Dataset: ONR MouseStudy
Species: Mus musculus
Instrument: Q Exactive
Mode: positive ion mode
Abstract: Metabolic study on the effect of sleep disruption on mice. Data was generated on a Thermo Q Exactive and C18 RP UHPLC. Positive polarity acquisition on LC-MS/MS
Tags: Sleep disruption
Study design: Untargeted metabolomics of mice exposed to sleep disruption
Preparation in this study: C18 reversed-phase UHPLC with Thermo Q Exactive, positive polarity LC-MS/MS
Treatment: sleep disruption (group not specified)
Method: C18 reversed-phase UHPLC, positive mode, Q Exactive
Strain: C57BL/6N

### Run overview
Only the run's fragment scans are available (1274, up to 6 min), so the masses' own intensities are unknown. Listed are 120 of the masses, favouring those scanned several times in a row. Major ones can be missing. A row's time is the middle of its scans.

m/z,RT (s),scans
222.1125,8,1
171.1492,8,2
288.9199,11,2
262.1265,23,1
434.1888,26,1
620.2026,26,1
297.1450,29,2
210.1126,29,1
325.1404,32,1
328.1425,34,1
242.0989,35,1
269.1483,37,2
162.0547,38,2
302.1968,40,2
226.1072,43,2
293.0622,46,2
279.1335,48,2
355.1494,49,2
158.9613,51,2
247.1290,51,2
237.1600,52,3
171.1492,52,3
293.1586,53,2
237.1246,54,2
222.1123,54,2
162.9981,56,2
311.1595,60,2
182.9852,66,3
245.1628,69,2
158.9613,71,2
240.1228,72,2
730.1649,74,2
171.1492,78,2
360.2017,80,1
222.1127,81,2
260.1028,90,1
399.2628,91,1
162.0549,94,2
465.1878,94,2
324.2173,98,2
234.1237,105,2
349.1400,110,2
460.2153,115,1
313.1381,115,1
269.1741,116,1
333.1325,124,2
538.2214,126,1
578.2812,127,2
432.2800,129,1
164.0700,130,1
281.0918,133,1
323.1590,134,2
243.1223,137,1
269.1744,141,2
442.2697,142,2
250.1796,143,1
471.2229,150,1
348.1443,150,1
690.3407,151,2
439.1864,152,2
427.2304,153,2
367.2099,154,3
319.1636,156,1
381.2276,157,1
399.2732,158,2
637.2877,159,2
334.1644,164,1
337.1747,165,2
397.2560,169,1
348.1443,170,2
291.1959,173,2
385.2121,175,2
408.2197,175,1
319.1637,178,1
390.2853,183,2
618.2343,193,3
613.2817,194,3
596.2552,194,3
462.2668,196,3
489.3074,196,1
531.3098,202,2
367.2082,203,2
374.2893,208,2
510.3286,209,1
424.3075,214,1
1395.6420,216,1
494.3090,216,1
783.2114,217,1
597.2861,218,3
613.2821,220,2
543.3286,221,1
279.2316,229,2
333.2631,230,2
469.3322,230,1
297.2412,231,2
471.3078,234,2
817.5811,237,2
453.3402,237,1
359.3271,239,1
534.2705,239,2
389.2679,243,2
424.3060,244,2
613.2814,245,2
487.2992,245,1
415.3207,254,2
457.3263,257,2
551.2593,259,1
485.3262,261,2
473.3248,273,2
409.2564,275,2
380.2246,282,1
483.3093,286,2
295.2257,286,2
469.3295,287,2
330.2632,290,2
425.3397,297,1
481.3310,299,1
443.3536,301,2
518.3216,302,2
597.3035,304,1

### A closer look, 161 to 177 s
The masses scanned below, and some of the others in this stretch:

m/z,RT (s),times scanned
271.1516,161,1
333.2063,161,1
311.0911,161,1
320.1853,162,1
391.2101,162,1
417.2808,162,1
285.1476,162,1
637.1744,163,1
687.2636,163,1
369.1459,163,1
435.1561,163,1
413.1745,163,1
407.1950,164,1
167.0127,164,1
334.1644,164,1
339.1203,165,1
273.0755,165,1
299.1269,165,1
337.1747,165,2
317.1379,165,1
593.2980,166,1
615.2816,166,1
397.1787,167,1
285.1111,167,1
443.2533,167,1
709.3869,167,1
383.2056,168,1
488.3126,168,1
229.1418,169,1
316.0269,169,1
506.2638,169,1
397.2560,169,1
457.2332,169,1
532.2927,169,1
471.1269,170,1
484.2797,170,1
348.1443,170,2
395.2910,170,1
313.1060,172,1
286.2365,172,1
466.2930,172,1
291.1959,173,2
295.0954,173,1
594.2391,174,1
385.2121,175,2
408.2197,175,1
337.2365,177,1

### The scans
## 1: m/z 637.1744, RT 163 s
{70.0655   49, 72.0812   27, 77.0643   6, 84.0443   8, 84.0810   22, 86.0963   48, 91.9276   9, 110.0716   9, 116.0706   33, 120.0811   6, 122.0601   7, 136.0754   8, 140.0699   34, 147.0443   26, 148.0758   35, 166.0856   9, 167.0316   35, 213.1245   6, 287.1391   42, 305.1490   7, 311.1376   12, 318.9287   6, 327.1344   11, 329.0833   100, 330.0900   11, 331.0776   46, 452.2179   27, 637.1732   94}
Fragments with one fitting formula: 120.0811 C8H10N+, 116.0706 C5H10NO2+, 86.0963 C5H12N+, 84.0810 C5H10N+, 84.0443 C4H6NO+, 72.0812 C4H10N+, 70.0655 C4H8N+. Commonly read as 86.0963 (leucine or isoleucine immonium), 84.0810 (lysine or pipecolate immonium), 70.0655 (proline immonium), though other structures fit. Formula: undetermined. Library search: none.

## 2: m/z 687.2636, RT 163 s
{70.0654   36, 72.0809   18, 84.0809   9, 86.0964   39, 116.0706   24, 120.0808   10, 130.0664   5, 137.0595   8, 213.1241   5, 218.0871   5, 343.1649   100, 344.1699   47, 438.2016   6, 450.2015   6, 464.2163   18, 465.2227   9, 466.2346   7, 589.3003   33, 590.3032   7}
Ion formula probably C34H40N4NaO10+. This ion alone may not settle the call. Confidence 0.71.
Annotated peaks: 137.0595 = C8H9O2+; 130.0664 = C9H8N+; 120.0808 = C8H10N+; 116.0706 = C5H10NO2+; 86.0964 = C5H12N+; 84.0809 = C5H10N+; 72.0809 = C4H10N+; 70.0654 = C4H8N+

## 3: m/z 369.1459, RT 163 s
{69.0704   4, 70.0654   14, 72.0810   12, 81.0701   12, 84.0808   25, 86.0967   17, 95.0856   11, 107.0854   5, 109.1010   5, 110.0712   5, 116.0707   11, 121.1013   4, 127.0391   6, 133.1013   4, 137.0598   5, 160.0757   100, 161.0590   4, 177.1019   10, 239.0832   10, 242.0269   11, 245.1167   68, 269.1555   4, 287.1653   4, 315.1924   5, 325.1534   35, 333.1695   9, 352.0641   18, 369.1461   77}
Fragments with one fitting formula: 116.0707 C5H10NO2+, 109.1010 C8H13+, 95.0856 C7H11+, 86.0967 C5H12N+, 84.0808 C5H10N+, 81.0701 C6H9+, 72.0810 C4H10N+, 70.0654 C4H8N+. Commonly read as 86.0967 (leucine or isoleucine immonium), 84.0808 (lysine or pipecolate immonium), though other structures fit. Formula: undetermined. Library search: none.

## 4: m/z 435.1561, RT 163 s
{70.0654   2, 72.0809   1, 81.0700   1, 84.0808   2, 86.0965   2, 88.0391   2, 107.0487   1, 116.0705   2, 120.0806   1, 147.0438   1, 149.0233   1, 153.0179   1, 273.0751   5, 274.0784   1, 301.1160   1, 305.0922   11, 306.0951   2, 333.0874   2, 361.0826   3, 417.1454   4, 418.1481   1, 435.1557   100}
C19H28N2NaO6S+; most likely C19H28N2O6S as [M+Na]+. No structure assigned. Confidence 0.85.
Ranked candidates for C19H28N2O6S [M+Na]+: CC(C)(CO)C(O)C(=O)NCCC(=O)NCCSC(=O)C(O)c1ccccc1 (in silico) (0.17); CC(C)(CO)C(O)C(=O)NCCC(=O)NCCSC(=O)Cc1ccc(O)cc1 (in silico) (0.05); not listed (0.78)
Annotated peaks: 435.1557 = C19H28N2NaO6S+ (precursor); 417.1454 = C19H26N2NaO5S+ (loss of H2O); 361.0826 = C15H18N2NaO5S+ (loss of C4H10O); 333.0874 = C14H18N2NaO4S+; 305.0922 = C13H18N2NaO3S+; 153.0179 = C7H5O4+; 149.0233 = C8H5O3+; 147.0438 = C9H7O2+; 120.0806 = C8H10N+; 116.0705 = C5H10NO2+; 107.0487 = C7H7O+; 88.0391 = C3H6NO2+; 86.0965 = C5H12N+; 84.0808 = C5H10N+; 81.0700 = C6H9+; 72.0809 = C4H10N+; 70.0654 = C4H8N+

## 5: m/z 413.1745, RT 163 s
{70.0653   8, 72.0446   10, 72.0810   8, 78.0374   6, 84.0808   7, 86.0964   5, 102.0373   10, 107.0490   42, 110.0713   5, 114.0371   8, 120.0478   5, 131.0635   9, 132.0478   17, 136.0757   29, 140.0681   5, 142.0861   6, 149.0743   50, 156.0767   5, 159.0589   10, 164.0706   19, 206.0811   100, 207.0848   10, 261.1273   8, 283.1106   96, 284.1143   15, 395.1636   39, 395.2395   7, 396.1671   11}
Comes out with scan 4, and together they fit one molecule, C19H28N2O6S, as [M+Na]+ there and [M+H]+ here. The ion is then C19H29N2O6S+.
Ranked candidates for C19H28N2O6S [M+H]+: CC(C)(CO)C(O)C(=O)NCCC(=O)NCCSC(=O)Cc1ccc(O)cc1 (in silico) (0.18); not listed (0.82)
Annotated peaks: 395.1636 = C19H27N2O5S+ (loss of H2O); 283.1106 = C13H19N2O3S+; 261.1273 = C11H21N2O3S+; 206.0811 = C11H12NO3+; 164.0706 = C9H10NO2+; 159.0589 = C6H11N2OS+; 149.0743 = C5H13N2OS+; 142.0861 = C7H12NO2+; 136.0757 = C8H10NO+; 132.0478 = C5H10NOS+; 131.0635 = C5H11N2S+; 120.0478 = C4H10NOS+; 114.0371 = C5H8NS+; 107.0490 = C7H7O+; 102.0373 = C4H8NS+; 86.0964 = C5H12N+; 84.0808 = C5H10N+; 78.0374 = C2H8NS+; 72.0810 = C4H10N+; 72.0446 = C3H6NO+; 70.0653 = C4H8N+

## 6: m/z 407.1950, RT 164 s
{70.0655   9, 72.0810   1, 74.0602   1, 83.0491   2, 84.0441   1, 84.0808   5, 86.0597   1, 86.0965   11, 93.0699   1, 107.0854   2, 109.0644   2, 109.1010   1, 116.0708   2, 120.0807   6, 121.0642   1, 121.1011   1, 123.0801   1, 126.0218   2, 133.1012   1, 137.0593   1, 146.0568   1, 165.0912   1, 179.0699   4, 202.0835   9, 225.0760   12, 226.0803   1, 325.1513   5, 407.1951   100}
C22H28N2NaO4+; most likely C22H28N2O4 as [M+Na]+. No structure assigned. This ion alone may not settle the call. Confidence 0.80.
Annotated peaks: 407.1951 = C22H28N2NaO4+ (precursor); 325.1513 = C17H22N2NaO3+ (loss of C5H6O); 202.0835 = C10H13NNaO2+; 179.0699 = C10H11O3+; 165.0912 = C10H13O2+; 146.0568 = C7H9NNaO+; 137.0593 = C8H9O2+; 133.1012 = C10H13+; 123.0801 = C8H11O+; 121.0642 = C8H9O+; 120.0807 = C8H10N+; 116.0708 = C5H10NO2+; 109.1010 = C8H13+; 109.0644 = C7H9O+; 107.0854 = C8H11+; 93.0699 = C7H9+; 86.0965 = C5H12N+; 86.0597 = C4H8NO+; 84.0808 = C5H10N+; 84.0441 = C4H6NO+; 83.0491 = C5H7O+; 74.0602 = C3H8NO+; 72.0810 = C4H10N+; 70.0655 = C4H8N+

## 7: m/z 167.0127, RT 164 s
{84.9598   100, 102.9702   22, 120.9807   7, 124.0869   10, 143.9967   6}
Likely inorganic or metal-containing ion. Confidence 0.80.

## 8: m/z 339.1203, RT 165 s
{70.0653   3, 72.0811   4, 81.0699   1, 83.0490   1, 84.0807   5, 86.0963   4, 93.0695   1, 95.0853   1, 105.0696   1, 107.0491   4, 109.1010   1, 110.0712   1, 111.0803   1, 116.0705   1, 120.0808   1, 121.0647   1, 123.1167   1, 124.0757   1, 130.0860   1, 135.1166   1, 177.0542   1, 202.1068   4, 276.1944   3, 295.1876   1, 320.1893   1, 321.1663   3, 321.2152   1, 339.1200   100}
Fragments with one fitting formula: 135.1166 C10H15+, 123.1167 C9H15+, 120.0808 C8H10N+, 116.0705 C5H10NO2+, 109.1010 C8H13+, 105.0696 C8H9+, 95.0853 C7H11+, 93.0695 C7H9+, 86.0963 C5H12N+, 84.0807 C5H10N+, 81.0699 C6H9+, 72.0811 C4H10N+, 70.0653 C4H8N+. Commonly read as 120.0808 (phenylalanine immonium), 86.0963 (leucine or isoleucine immonium), 84.0807 (lysine or pipecolate immonium), though other structures fit. Formula: undetermined. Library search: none.

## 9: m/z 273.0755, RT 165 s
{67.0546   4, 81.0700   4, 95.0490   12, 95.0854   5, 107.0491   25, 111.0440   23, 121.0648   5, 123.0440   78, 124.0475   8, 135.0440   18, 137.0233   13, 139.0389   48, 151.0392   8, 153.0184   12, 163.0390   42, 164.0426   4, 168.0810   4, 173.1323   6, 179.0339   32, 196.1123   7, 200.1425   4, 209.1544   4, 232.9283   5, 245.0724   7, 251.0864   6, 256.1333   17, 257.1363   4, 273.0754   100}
C15H13O5+; most likely C15H12O5 as [M+H]+. No structure assigned. Confidence 0.98.
Ranked candidates for C15H12O5 [M+H]+: BIDD:ER0071, O=C1c2c(O)cc(O)cc2OCC1c1ccc(O)cc1 (0.09); 6-Hydroxydihydrodaidzein, O=C1c2cc(O)c(O)cc2OCC1c1ccc(O)cc1 (0.06); 3',4',7-trihydroxyisoflavanone, O=C1c2ccc(O)cc2OCC1c1ccc(O)c(O)c1 (0.06); 5,7-dihydroxy-3-(4-hydroxyphenyl)-3,4-dihydrochromen-2-one, O=C1Oc2cc(O)cc(O)c2CC1c1ccc(O)cc1 (0.05); 6,7-dihydroxy-3-(4-hydroxyphenyl)-3,4-dihydrochromen-2-one, O=C1Oc2cc(O)c(O)cc2CC1c1ccc(O)cc1 (0.03); not listed (0.71)
Annotated peaks: 273.0754 = C15H13O5+ (precursor); 179.0339 = C9H7O4+ (loss of C6H6O); 163.0390 = C9H7O3+; 153.0184 = C7H5O4+; 151.0392 = C8H7O3+; 139.0389 = C7H7O3+; 137.0233 = C7H5O3+; 135.0440 = C8H7O2+; 123.0440 = C7H7O2+; 121.0648 = C8H9O+; 111.0440 = C6H7O2+; 107.0491 = C7H7O+; 95.0490 = C6H7O+; 67.0546 = C5H7+

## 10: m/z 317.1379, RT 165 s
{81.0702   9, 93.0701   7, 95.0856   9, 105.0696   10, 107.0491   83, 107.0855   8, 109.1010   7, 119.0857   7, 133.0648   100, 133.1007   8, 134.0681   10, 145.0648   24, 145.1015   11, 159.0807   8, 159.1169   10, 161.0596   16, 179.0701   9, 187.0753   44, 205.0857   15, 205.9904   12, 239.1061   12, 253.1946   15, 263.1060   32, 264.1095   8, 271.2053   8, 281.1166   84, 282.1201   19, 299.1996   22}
C18H21O5+; most likely C18H20O5 as [M+H]+. No structure assigned. Confidence 0.76.
Annotated peaks: 281.1166 = C18H17O3+ (loss of 2 H2O); 263.1060 = C18H15O2+ (loss of 3 H2O); 239.1061 = C16H15O2+ (loss of C2H6O3); 205.0857 = C12H13O3+; 187.0753 = C12H11O2+; 179.0701 = C10H11O3+; 161.0596 = C10H9O2+; 159.1169 = C12H15+; 159.0807 = C11H11O+; 145.1015 = C11H13+; 145.0648 = C10H9O+; 133.1007 = C10H13+; 133.0648 = C9H9O+; 119.0857 = C9H11+; 109.1010 = C8H13+; 107.0855 = C8H11+; 107.0491 = C7H7O+; 105.0696 = C8H9+; 95.0856 = C7H11+; 93.0701 = C7H9+; 81.0702 = C6H9+

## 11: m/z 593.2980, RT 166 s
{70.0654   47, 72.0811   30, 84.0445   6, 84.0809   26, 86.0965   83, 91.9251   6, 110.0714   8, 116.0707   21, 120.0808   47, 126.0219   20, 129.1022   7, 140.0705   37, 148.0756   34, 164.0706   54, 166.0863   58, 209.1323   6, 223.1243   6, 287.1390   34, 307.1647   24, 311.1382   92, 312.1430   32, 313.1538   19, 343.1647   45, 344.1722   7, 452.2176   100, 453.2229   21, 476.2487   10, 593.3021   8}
C32H41N4O7+; most likely C32H40N4O7 as [M+H]+. No structure assigned. Confidence 0.82. Class: Tetrapyrroles and derivatives. A better scan would help confirm this.
Annotated peaks: 593.3021 = C32H41N4O7+ (precursor); 452.2176 = C25H30N3O5+; 344.1722 = C16H26NO7+; 343.1647 = C19H23N2O4+; 313.1538 = C18H21N2O3+; 311.1382 = C18H19N2O3+; 307.1647 = C16H23N2O4+; 287.1390 = C16H19N2O3+; 223.1243 = C15H15N2+; 209.1323 = C16H17+; 166.0863 = C9H12NO2+; 164.0706 = C9H10NO2+; 148.0756 = C9H10NO+; 140.0705 = C7H10NO2+; 129.1022 = C6H13N2O+; 120.0808 = C8H10N+; 116.0707 = C5H10NO2+; 110.0714 = C5H8N3+; 86.0965 = C5H12N+; 84.0809 = C5H10N+; 84.0445 = C4H6NO+; 72.0811 = C4H10N+; 70.0654 = C4H8N+

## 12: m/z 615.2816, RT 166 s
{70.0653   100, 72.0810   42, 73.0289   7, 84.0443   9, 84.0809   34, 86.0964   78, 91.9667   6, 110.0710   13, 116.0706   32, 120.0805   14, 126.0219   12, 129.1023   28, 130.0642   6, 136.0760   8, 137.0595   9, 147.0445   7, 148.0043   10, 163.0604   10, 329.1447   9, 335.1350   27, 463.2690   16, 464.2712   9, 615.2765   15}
Appears at about the same time as scan 11, and together they fit one molecule, C32H40N4O7, as [M+H]+ there and [M+Na]+ here. From this scan alone: Fragments with one fitting formula: 120.0805 C8H10N+, 116.0706 C5H10NO2+, 86.0964 C5H12N+, 84.0809 C5H10N+, 84.0443 C4H6NO+, 73.0289 C3H5O2+, 72.0810 C4H10N+, 70.0653 C4H8N+. Commonly read as 86.0964 (leucine or isoleucine immonium), 84.0809 (lysine or pipecolate immonium), 70.0653 (proline immonium), though other structures fit. Formula: undetermined. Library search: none.

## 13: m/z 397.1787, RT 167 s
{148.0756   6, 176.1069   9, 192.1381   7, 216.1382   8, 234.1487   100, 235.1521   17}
C19H29N2O5S+; most likely C19H28N2O5S as [M+H]+. No structure assigned. Confidence 0.70. Class: Carboxylic acids and derivatives.
Annotated peaks: 234.1487 = C14H20NO2+; 216.1382 = C14H18NO+; 192.1381 = C12H18NO+; 176.1069 = C11H14NO+; 148.0756 = C9H10NO+

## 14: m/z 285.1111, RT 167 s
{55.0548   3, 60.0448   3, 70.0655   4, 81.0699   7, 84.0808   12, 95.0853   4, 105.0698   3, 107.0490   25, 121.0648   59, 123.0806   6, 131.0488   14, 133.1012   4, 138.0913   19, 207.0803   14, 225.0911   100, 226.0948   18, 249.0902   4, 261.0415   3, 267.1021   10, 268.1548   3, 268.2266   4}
Mass differences fit H2O to 267.1021, C2H4O2 to 225.0911. Fragments with one fitting formula: 84.0808 C5H10N+, 81.0699 C6H9+. Tentative formulas, best first: C9H21N2O6S+, score 0.13. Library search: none.

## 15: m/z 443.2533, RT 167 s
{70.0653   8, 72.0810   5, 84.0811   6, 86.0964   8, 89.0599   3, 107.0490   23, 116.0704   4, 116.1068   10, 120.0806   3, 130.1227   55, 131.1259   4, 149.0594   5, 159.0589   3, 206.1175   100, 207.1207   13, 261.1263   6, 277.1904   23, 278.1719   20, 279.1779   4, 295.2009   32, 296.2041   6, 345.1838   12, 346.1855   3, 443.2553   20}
C25H35N2O5+; most likely C25H34N2O5 as [M+H]+. No structure assigned. A better scan would help confirm this. Confidence 0.75.
Ranked candidates for C25H34N2O5 [M+H]+: O=C(CCc1ccc(O)cc1)NCCCN(CCCCO)C(=O)CCc1ccc(O)cc1 (in silico) (0.13); not listed (0.87)
Annotated peaks: 443.2553 = C25H35N2O5+ (precursor); 345.1838 = C24H25O2+; 295.2009 = C16H27N2O3+; 277.1904 = C16H25N2O2+; 206.1175 = C12H16NO2+; 149.0594 = C9H9O2+; 130.1227 = C7H16NO+; 116.1068 = C6H14NO+; 107.0490 = C7H7O+; 86.0964 = C5H12N+; 84.0811 = C5H10N+; 72.0810 = C4H10N+; 70.0653 = C4H8N+

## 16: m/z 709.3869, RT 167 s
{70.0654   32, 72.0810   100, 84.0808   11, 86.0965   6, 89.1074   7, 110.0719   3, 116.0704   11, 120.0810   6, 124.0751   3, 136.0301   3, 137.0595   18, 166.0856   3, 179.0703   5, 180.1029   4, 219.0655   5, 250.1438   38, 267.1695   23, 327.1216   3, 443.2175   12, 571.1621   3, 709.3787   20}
Fragments with one fitting formula: 120.0810 C8H10N+, 116.0704 C5H10NO2+, 89.1074 C4H13N2+, 86.0965 C5H12N+, 84.0808 C5H10N+, 72.0810 C4H10N+, 70.0654 C4H8N+. Commonly read as 70.0654 (proline immonium), though other structures fit. Formula: undetermined. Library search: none.

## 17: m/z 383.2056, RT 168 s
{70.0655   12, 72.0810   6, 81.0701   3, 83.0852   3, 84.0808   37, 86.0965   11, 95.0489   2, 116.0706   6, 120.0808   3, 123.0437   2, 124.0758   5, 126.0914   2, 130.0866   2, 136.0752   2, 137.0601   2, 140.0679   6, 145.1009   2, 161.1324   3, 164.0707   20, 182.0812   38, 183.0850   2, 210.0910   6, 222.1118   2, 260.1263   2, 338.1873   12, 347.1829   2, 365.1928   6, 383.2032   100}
Fragments with one fitting formula: 161.1324 C12H17+, 145.1009 C11H13+, 120.0808 C8H10N+, 116.0706 C5H10NO2+, 86.0965 C5H12N+, 84.0808 C5H10N+, 83.0852 C6H11+, 81.0701 C6H9+, 72.0810 C4H10N+, 70.0655 C4H8N+. Commonly read as 86.0965 (leucine or isoleucine immonium), 84.0808 (lysine or pipecolate immonium), 70.0655 (proline immonium), though other structures fit. Tentative formulas, best first: C21H27N4O3+, score 0.13. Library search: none.

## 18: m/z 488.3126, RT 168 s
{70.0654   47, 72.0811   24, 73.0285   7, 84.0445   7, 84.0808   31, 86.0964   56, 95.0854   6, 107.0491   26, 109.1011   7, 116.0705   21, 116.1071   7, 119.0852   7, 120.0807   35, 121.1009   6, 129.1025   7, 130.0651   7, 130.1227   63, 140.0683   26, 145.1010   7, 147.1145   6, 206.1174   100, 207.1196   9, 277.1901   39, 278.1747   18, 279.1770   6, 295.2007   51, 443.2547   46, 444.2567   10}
Mass differences fit C2H7N to 443.2547. Fragments with one fitting formula: 145.1010 C11H13+, 130.0651 C9H8N+, 120.0807 C8H10N+, 119.0852 C9H11+, 116.0705 C5H10NO2+, 109.1011 C8H13+, 95.0854 C7H11+, 86.0964 C5H12N+, 84.0808 C5H10N+, 84.0445 C4H6NO+, 73.0285 C3H5O2+, 72.0811 C4H10N+, 70.0654 C4H8N+. Commonly read as 120.0807 (phenylalanine immonium), 86.0964 (leucine or isoleucine immonium), 84.0808 (lysine or pipecolate immonium), though other structures fit. Formula: undetermined. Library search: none.

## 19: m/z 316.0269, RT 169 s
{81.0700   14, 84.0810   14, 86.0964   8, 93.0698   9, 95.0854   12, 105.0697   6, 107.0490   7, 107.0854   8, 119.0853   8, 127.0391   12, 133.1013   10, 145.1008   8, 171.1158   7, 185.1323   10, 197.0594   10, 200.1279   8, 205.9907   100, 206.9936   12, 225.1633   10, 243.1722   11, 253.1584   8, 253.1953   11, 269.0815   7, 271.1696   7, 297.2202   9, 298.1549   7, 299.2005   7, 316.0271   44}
Fragments with one fitting formula: 107.0854 C8H11+, 105.0697 C8H9+, 95.0854 C7H11+, 93.0698 C7H9+, 86.0964 C5H12N+, 84.0810 C5H10N+, 81.0700 C6H9+. Formula: undetermined. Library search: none.

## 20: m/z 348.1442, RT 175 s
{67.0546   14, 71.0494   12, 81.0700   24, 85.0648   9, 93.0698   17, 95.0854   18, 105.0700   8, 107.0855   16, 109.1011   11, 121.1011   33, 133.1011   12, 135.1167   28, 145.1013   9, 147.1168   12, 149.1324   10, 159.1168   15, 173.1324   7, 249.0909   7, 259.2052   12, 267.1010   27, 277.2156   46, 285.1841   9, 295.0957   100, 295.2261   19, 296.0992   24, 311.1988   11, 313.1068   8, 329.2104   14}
C18H22NO6+; most likely C18H18O6 as [M+NH4]+. No structure assigned. Confidence 0.76.
Annotated peaks: 313.1068 = C18H17O5+ (loss of H2O + NH3); 295.0957 = C18H15O4+ (loss of 2 H2O + NH3); 267.1010 = C17H15O3+; 249.0909 = C17H13O2+; 173.1324 = C13H17+; 159.1168 = C12H15+; 149.1324 = C11H17+; 147.1168 = C11H15+; 145.1013 = C11H13+; 135.1167 = C10H15+; 133.1011 = C10H13+; 109.1011 = C8H13+; 107.0855 = C8H11+; 105.0700 = C8H9+; 95.0854 = C7H11+; 93.0698 = C7H9+; 85.0648 = C5H9O+; 81.0700 = C6H9+; 71.0494 = C4H7O+; 67.0546 = C5H7+

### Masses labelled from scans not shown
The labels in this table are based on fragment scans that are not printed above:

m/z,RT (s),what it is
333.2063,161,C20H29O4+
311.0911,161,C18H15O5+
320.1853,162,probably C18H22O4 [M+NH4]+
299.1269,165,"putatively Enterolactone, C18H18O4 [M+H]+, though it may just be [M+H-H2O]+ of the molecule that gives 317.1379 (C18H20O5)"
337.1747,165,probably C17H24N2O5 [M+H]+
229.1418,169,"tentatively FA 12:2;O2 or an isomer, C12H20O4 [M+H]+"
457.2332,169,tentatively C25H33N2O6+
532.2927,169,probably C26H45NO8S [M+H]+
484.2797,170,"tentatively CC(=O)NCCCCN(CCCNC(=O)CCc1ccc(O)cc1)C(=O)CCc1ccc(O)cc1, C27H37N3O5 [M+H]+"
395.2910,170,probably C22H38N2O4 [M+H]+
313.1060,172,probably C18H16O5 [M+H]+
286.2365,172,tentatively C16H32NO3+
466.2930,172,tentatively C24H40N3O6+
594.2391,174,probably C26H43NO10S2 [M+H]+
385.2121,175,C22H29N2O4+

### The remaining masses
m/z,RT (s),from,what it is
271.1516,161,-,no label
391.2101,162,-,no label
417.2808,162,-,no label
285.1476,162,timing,probably [M+H-H2O]+ of the molecule that gives 320.1853 (C18H22O4)
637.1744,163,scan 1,no label
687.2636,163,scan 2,tentatively C34H40N4NaO10+
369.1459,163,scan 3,no label
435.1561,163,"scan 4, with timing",probably [M+Na]+ of the molecule that gives 413.1745 (C19H28N2O6S)
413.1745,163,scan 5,probably C19H28N2O6S [M+H]+
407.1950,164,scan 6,probably C22H28N2O4 [M+Na]+
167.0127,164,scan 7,probably an inorganic or metal-containing ion
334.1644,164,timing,probably [M+NH4]+ of the molecule that gives 317.1379 (C18H20O5)
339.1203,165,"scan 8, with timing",probably [M+Na]+ of the molecule that gives 317.1379 (C18H20O5)
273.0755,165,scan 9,probably C15H12O5 [M+H]+
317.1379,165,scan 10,probably C18H20O5 [M+H]+
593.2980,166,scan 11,probably C32H40N4O7 [M+H]+
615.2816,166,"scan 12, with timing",probably [M+Na]+ of the molecule that gives 593.2980 (C32H40N4O7)
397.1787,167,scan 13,probably C19H28N2O5S [M+H]+
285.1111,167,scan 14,no label
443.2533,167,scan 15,probably C25H34N2O5 [M+H]+
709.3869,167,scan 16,no label
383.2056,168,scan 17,no label
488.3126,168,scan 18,no label
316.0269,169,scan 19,no label
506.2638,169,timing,probably [M+Na]+ of the molecule that gives 484.2797 (C27H37N3O5)
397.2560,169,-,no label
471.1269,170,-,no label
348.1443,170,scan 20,probably C18H18O6 [M+NH4]+
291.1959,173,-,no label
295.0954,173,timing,probably [M+H-2H2O]+ of the molecule that gives 348.1443 (C18H18O6)
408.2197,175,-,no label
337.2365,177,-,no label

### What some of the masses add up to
- At 162 s, 2 masses probably come from one molecule, C18H22O4: 320.1853 [M+NH4]+ and 285.1476 [M+H-H2O]+.
- At 163 s, 2 masses probably come from one molecule, C19H28N2O6S: 413.1745 [M+H]+ and 435.1561 [M+Na]+.
- At 165 s, 3 masses probably come from one molecule, C18H20O5: 317.1379 [M+H]+, 339.1203 [M+Na]+ and 334.1644 [M+NH4]+.
- At 166 s, 2 masses probably come from one molecule, C32H40N4O7: 593.2980 [M+H]+ and 615.2816 [M+Na]+.
- At 170 s, 2 masses probably come from one molecule, tentatively CC(=O)NCCCCN(CCCNC(=O)CCc1ccc(O)cc1)C(=O)CCc1ccc(O)cc1 (C27H37N3O5): 484.2797 [M+H]+ and 506.2638 [M+Na]+.
- At 170 s, 2 masses probably come from one molecule, C18H18O6: 348.1443 [M+NH4]+ and 295.0954 [M+H-2H2O]+.